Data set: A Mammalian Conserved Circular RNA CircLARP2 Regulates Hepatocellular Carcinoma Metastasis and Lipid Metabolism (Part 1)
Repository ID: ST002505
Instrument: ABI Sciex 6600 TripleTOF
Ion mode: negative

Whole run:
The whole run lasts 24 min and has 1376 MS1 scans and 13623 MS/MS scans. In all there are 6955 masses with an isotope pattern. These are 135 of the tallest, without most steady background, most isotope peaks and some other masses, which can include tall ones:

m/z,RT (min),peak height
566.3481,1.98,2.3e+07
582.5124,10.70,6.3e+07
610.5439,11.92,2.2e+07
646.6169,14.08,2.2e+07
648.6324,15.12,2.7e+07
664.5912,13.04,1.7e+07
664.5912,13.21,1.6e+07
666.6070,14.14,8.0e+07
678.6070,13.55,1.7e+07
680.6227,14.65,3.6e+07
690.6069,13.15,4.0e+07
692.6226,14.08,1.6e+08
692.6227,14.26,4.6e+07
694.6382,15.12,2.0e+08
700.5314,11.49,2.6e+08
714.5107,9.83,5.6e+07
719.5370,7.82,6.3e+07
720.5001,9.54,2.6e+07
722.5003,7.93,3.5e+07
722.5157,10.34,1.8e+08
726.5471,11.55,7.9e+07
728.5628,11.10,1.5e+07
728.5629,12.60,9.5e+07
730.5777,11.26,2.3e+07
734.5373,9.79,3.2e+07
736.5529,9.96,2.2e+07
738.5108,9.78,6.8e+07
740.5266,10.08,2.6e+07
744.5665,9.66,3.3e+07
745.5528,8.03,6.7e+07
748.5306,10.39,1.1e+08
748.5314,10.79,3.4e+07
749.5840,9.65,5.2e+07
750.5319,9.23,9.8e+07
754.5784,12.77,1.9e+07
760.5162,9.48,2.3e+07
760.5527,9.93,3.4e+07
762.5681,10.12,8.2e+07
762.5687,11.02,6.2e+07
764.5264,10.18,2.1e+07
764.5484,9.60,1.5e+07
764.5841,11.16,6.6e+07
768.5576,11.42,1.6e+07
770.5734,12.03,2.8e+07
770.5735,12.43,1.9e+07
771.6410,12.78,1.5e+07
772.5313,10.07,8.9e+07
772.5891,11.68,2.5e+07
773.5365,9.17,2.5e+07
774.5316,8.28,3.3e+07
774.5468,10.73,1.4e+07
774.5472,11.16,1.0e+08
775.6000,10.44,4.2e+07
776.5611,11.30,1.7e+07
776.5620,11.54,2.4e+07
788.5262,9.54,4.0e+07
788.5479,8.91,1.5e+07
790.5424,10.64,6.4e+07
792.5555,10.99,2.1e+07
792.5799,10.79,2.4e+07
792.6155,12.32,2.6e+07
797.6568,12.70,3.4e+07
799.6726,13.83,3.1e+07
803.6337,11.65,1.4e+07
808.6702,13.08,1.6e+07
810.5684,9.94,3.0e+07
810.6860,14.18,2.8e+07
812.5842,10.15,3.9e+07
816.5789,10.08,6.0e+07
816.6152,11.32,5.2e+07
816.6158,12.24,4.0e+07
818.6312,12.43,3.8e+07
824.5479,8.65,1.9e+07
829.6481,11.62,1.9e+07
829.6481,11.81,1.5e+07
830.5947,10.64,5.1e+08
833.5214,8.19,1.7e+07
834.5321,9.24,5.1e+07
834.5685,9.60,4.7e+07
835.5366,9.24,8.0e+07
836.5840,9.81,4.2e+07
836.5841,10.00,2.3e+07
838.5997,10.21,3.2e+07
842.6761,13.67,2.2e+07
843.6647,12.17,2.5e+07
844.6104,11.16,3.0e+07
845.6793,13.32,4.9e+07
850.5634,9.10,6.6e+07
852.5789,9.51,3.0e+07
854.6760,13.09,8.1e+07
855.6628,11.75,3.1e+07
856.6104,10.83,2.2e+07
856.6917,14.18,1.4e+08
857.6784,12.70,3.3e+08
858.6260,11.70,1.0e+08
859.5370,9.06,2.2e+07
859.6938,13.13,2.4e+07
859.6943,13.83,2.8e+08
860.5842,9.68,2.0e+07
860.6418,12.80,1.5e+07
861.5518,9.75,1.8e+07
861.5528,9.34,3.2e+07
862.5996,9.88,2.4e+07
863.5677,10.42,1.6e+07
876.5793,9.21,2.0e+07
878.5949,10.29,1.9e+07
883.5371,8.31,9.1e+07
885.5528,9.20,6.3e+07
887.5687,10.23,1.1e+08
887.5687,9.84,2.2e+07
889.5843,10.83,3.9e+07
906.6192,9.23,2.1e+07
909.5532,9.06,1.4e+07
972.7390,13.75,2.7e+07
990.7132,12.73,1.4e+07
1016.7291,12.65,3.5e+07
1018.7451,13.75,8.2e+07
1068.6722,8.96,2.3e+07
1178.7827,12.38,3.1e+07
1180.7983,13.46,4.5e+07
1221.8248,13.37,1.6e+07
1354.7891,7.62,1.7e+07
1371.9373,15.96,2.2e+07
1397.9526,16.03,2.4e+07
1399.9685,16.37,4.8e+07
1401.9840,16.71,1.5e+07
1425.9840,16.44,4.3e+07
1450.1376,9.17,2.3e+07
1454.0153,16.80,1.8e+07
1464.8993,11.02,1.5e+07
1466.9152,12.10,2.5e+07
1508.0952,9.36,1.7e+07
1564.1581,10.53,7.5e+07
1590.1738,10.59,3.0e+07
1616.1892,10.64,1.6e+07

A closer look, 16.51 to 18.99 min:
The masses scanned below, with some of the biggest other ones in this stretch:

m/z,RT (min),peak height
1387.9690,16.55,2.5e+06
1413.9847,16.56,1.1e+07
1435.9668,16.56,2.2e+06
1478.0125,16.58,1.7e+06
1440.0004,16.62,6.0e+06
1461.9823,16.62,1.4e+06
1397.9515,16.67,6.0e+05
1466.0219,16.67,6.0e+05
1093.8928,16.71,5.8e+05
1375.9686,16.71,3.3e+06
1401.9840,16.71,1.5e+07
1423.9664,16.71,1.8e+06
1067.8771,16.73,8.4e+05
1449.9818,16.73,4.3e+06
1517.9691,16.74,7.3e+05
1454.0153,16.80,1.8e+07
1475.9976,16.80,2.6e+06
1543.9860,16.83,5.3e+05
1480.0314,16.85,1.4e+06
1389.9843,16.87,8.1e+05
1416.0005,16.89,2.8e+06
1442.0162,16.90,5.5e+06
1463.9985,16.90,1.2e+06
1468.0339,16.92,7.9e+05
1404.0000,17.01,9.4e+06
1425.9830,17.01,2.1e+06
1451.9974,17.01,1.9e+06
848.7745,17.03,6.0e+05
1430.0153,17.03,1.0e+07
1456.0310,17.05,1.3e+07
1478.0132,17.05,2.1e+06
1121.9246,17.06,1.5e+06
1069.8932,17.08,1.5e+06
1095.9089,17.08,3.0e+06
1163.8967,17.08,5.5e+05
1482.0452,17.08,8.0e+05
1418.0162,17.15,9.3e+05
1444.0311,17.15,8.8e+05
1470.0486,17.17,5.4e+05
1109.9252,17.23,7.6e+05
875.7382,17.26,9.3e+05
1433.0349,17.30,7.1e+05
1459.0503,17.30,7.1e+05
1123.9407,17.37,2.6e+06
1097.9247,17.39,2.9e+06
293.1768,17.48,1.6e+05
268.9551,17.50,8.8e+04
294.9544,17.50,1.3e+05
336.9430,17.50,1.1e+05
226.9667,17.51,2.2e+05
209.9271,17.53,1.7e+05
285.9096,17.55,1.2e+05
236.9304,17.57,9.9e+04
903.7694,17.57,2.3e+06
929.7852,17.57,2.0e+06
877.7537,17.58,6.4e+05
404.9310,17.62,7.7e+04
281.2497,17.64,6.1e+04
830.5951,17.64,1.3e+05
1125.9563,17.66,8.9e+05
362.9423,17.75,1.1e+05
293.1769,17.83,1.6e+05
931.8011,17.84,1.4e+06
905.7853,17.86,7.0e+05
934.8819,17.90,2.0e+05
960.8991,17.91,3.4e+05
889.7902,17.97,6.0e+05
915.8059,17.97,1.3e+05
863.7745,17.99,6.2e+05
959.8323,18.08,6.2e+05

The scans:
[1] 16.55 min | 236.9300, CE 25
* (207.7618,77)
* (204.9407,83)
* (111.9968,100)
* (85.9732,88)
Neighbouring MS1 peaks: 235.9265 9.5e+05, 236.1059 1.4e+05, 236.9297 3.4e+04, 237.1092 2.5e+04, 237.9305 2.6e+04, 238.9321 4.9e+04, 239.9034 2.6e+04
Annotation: Likely inorganic or metal-containing ion. (p = 0.65)

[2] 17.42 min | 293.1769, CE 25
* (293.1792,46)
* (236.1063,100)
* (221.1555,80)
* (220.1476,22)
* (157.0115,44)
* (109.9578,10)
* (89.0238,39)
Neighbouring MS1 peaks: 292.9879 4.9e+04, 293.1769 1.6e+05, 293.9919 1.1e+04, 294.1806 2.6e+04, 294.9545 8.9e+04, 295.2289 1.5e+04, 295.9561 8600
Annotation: C17H25O4-; most likely C17H26O4 as [M-H]-. No structure assigned. (p = 0.97).
Annotated peaks: 293.1792: C17H25O4- precursor; 236.1063: C13H16O4-•; 221.1555: C14H21O2- (loss of C3H4O2); 220.1476: C14H20O2-•; 89.0238: C3H5O3-

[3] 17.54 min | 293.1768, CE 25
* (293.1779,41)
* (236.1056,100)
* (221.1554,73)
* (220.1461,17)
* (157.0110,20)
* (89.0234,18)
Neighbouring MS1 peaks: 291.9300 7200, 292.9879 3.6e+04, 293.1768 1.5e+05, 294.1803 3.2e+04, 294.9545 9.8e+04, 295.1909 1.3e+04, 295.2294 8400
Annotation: C17H25O4-; most likely C17H26O4 as [M-H]-. No structure assigned. (p = 0.97).
Annotated peaks: 293.1779: C17H25O4- precursor; 236.1056: C13H16O4-•; 221.1554: C14H21O2- (loss of C3H4O2)

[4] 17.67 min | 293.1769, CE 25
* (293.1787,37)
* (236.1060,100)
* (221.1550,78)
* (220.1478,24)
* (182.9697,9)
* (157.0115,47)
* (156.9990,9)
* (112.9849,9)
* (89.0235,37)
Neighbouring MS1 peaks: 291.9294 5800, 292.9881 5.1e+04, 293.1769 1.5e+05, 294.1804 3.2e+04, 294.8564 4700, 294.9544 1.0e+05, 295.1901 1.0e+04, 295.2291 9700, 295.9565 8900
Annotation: C17H25O4-; most likely C17H26O4 as [M-H]-. No structure assigned. (p = 0.97).
Annotated peaks: 293.1787: C17H25O4- precursor; 236.1060: C13H16O4-•; 221.1550: C14H21O2- (loss of C3H4O2); 220.1478: C14H20O2-•

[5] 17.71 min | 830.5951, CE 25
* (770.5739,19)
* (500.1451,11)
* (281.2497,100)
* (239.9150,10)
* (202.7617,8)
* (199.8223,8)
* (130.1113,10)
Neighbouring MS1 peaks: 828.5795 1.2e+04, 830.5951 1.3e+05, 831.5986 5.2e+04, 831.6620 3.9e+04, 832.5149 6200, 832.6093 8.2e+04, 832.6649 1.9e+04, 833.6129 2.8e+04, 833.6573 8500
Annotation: The fragments point to phosphatidylcholine: PC 18:1_18:1, C44H84NO8P, [M+HCOO]-.
Annotated peaks: 770.5739: C43H81NO8P- (loss of C2H4O2); 281.2497: C18H33O2-

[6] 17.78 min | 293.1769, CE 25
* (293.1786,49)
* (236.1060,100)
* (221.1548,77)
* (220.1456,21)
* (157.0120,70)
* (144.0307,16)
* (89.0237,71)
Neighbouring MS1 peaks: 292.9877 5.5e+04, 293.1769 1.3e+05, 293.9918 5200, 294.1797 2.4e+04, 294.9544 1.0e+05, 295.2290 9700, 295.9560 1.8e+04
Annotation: C17H25O4-; most likely C17H26O4 as [M-H]-. No structure assigned. (p = 0.97).
Annotated peaks: 293.1786: C17H25O4- precursor; 236.1060: C13H16O4-•; 221.1548: C14H21O2- (loss of C3H4O2); 89.0237: C3H5O3-

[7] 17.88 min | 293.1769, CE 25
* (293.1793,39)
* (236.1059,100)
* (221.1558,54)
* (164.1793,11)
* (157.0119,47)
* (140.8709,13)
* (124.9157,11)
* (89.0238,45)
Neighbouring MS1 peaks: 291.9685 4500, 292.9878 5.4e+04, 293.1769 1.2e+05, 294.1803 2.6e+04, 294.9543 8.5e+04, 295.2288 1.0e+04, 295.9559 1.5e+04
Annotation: C17H25O4-; most likely C17H26O4 as [M-H]-. No structure assigned. (p = 0.96).
Annotated peaks: 293.1793: C17H25O4- precursor; 236.1059: C13H16O4-•; 221.1558: C14H21O2- (loss of C3H4O2); 89.0238: C3H5O3-

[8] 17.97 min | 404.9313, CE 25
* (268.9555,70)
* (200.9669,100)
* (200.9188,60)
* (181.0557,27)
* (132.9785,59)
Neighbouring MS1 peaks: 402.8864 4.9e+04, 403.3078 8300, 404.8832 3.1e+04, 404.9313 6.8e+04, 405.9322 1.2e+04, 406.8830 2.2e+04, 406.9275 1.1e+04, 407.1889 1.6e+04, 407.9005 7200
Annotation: Likely inorganic or metal-containing ion. (p = 0.80)

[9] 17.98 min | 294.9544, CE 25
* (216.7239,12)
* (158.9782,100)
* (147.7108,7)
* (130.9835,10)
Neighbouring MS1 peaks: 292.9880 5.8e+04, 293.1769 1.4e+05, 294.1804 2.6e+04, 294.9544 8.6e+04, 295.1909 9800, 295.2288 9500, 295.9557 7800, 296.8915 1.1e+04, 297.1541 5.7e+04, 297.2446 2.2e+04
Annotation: Likely inorganic or metal-containing ion. A better scan would help confirm this. (p = 0.78)

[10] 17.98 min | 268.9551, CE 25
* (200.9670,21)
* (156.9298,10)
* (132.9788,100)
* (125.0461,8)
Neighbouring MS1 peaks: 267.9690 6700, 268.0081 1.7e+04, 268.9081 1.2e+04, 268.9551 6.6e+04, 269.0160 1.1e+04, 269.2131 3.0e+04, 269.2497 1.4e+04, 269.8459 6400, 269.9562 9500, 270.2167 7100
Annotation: Likely inorganic or metal-containing ion. (p = 0.80) The spectrum may be mixed.

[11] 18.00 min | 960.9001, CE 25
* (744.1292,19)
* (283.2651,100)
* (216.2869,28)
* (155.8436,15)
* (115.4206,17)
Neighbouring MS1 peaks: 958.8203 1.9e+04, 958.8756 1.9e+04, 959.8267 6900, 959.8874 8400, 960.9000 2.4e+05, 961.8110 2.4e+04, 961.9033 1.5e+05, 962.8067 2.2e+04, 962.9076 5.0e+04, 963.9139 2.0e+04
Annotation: Tentative composition C61H118NO6-. (p = 0.87).
Annotated peaks: 283.2651: C18H35O2-

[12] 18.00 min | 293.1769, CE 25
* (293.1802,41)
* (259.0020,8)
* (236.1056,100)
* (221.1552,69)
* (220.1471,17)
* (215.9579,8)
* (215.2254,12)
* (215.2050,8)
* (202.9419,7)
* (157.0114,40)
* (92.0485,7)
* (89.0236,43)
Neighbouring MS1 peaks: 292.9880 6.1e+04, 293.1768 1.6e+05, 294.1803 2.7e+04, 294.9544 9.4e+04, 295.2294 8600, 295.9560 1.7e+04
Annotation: C17H25O4-; most likely C17H26O4 as [M-H]-. No structure assigned. (p = 0.96).
Annotated peaks: 293.1802: C17H25O4- precursor; 236.1056: C13H16O4-•; 221.1552: C14H21O2- (loss of C3H4O2); 220.1471: C14H20O2-•

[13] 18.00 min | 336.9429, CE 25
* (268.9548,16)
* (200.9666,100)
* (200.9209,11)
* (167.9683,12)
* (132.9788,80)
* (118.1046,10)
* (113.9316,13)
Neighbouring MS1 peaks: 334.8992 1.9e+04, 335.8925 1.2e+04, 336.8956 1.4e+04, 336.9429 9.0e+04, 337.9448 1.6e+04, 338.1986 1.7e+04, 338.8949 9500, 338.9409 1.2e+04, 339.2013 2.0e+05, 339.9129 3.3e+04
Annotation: Likely inorganic or metal-containing ion. (p = 0.80)

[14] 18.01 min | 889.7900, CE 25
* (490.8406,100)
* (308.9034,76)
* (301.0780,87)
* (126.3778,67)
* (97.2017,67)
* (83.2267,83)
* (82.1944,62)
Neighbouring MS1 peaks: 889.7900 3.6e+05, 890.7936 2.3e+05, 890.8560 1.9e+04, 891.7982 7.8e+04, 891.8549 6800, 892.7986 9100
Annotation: Tentative composition C56H105O7-. A better scan would help confirm this. Some main peaks are unassigned, so the spectrum may be mixed.

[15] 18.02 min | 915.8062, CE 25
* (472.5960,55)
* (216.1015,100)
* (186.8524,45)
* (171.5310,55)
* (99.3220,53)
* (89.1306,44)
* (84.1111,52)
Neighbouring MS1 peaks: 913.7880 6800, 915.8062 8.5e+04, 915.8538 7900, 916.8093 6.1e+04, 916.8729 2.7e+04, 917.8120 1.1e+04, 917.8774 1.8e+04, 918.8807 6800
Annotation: Tentative composition C58H107O7-. A better scan would help confirm this. Some main peaks are unassigned, so the spectrum may be mixed.

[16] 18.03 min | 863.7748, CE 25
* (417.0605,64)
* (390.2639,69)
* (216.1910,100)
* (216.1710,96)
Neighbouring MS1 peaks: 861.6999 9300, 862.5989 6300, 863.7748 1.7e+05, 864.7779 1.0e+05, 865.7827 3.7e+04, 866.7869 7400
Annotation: Tentative composition C54H103O7-. A better scan would help confirm this.

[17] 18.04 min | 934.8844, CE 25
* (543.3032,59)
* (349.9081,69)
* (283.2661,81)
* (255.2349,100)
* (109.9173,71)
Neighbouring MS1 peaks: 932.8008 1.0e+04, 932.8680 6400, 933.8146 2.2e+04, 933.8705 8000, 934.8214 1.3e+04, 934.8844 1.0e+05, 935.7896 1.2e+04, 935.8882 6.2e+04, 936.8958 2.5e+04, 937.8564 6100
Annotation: Tentative composition C59H116NO6-. Some main peaks are unassigned, so the spectrum may be mixed.

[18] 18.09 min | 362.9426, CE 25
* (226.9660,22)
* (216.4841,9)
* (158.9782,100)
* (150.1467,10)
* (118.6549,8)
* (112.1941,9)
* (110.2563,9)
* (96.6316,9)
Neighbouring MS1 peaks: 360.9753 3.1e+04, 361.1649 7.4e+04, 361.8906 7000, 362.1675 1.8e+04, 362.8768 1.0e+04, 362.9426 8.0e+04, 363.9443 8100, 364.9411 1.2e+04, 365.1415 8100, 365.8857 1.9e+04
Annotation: Likely inorganic or metal-containing ion. A better scan would help confirm this. (p = 0.78)

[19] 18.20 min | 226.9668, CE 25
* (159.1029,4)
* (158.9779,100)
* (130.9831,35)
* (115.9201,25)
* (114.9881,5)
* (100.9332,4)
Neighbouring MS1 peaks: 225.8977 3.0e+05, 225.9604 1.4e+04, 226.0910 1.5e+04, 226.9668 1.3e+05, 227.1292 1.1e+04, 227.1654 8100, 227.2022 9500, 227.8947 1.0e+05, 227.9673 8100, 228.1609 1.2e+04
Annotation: Likely inorganic or metal-containing ion. (p = 0.80)

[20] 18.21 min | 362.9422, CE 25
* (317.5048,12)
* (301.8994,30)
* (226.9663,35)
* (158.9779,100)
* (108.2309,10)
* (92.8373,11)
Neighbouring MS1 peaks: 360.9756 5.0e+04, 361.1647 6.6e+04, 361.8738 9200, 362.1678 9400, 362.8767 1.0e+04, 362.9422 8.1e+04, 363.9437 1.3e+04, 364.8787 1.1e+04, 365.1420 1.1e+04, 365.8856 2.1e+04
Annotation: Likely inorganic or metal-containing ion. (p = 0.80)

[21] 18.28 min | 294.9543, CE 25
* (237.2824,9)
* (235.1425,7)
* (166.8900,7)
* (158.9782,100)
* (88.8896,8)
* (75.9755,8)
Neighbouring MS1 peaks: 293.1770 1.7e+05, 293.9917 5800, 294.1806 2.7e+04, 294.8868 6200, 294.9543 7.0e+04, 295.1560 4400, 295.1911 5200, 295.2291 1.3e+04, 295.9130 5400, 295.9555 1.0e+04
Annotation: Likely inorganic or metal-containing ion. (p = 0.65)

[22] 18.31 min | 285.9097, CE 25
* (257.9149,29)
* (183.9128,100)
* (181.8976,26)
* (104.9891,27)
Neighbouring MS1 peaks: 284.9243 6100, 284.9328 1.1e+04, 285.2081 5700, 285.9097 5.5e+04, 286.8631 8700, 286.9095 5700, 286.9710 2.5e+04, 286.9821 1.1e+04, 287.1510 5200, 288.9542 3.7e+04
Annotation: Likely inorganic or metal-containing ion. (p = 0.80)

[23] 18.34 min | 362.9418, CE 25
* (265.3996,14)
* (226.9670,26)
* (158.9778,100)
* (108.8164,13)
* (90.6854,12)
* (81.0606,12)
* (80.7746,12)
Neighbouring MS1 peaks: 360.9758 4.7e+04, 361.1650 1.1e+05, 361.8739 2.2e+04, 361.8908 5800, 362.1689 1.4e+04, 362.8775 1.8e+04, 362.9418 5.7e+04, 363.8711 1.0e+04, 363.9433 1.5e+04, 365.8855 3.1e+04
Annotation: Likely inorganic or metal-containing ion. A better scan would help confirm this. (p = 0.78)

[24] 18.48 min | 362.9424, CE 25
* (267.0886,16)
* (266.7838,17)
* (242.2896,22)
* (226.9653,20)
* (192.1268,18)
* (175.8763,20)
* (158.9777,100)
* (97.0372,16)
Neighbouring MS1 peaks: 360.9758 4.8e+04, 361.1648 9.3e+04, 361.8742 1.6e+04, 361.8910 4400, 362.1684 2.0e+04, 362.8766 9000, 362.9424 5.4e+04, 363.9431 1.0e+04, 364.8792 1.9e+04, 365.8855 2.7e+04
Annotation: Likely inorganic or metal-containing ion. A better scan would help confirm this. (p = 0.78)

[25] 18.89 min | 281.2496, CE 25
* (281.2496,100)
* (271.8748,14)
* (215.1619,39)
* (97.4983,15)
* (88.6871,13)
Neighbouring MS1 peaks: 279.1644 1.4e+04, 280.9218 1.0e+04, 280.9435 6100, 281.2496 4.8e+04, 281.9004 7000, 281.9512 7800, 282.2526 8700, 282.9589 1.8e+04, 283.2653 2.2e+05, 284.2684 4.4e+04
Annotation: Tentative composition C18H33O2-. A better scan would help confirm this.

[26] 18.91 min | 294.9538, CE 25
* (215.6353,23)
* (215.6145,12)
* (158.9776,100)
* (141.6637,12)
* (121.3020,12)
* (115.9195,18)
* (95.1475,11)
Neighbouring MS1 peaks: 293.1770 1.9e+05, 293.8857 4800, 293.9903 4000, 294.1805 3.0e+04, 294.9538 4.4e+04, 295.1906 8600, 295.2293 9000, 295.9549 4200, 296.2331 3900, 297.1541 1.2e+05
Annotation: Likely inorganic or metal-containing ion. A better scan would help confirm this. (p = 0.78)

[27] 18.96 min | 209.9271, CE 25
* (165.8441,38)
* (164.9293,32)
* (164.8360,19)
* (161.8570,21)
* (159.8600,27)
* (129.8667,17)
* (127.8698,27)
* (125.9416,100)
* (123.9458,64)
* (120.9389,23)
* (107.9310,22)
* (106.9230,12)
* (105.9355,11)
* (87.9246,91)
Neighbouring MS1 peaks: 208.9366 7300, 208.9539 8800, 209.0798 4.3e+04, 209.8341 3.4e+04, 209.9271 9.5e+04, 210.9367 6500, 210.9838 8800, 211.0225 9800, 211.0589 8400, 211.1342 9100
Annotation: Likely inorganic or metal-containing ion. (p = 0.80)

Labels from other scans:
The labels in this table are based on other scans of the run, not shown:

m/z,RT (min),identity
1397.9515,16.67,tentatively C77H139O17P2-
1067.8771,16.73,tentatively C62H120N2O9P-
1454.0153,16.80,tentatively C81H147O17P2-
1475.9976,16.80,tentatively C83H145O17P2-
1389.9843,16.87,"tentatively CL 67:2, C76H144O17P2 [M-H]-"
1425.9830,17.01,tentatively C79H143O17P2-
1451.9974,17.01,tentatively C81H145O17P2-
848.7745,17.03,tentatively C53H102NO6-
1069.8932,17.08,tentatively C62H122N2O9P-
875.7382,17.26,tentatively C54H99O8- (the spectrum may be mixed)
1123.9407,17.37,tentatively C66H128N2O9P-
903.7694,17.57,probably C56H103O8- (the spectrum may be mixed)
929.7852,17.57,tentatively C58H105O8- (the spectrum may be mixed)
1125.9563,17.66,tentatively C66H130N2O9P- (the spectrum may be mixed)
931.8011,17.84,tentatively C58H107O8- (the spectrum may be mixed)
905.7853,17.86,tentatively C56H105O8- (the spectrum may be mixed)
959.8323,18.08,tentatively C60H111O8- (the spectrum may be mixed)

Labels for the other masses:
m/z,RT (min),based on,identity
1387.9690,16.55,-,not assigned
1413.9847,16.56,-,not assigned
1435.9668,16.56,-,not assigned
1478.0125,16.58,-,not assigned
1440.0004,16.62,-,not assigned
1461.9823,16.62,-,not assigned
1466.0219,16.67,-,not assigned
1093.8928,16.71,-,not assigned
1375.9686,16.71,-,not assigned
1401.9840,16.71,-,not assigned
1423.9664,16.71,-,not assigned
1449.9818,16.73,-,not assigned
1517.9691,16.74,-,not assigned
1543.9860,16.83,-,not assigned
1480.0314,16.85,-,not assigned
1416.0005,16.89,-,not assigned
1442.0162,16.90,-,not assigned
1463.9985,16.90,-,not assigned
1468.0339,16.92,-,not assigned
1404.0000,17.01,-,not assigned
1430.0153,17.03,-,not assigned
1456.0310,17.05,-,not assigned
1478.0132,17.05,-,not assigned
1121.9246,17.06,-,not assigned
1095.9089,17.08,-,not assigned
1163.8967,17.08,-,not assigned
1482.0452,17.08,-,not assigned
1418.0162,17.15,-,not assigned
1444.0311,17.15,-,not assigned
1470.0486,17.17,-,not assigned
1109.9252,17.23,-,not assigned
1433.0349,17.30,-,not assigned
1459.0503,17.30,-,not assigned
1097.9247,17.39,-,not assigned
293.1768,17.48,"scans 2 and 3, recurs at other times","probably C17H26O4 [M-H]- (perhaps background, or a peak's tail)"
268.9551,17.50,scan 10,probably an inorganic or metal-containing ion
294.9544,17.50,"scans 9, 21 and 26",probably an inorganic or metal-containing ion
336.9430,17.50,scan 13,probably an inorganic or metal-containing ion
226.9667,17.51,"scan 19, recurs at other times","probably an inorganic or metal-containing ion (perhaps background, or a peak's tail)"
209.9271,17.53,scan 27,probably an inorganic or metal-containing ion
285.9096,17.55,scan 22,probably an inorganic or metal-containing ion
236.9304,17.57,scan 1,probably an inorganic or metal-containing ion
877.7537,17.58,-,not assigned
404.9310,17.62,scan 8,probably an inorganic or metal-containing ion
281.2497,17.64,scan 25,tentatively C18H33O2-
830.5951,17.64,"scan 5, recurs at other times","PC 18:1_18:1, C44H84NO8P [M+HCOO]- (perhaps background, or a peak's tail)"
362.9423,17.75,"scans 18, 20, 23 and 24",probably an inorganic or metal-containing ion
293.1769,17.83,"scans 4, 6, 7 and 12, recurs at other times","probably C17H26O4 [M-H]- (perhaps background, or a peak's tail)"
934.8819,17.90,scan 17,tentatively C59H116NO6- (the spectrum may be mixed)
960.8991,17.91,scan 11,tentatively C61H118NO6-
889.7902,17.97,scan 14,tentatively C56H105O7- (the spectrum may be mixed)
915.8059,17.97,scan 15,tentatively C58H107O7- (the spectrum may be mixed)
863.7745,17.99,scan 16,tentatively C54H103O7-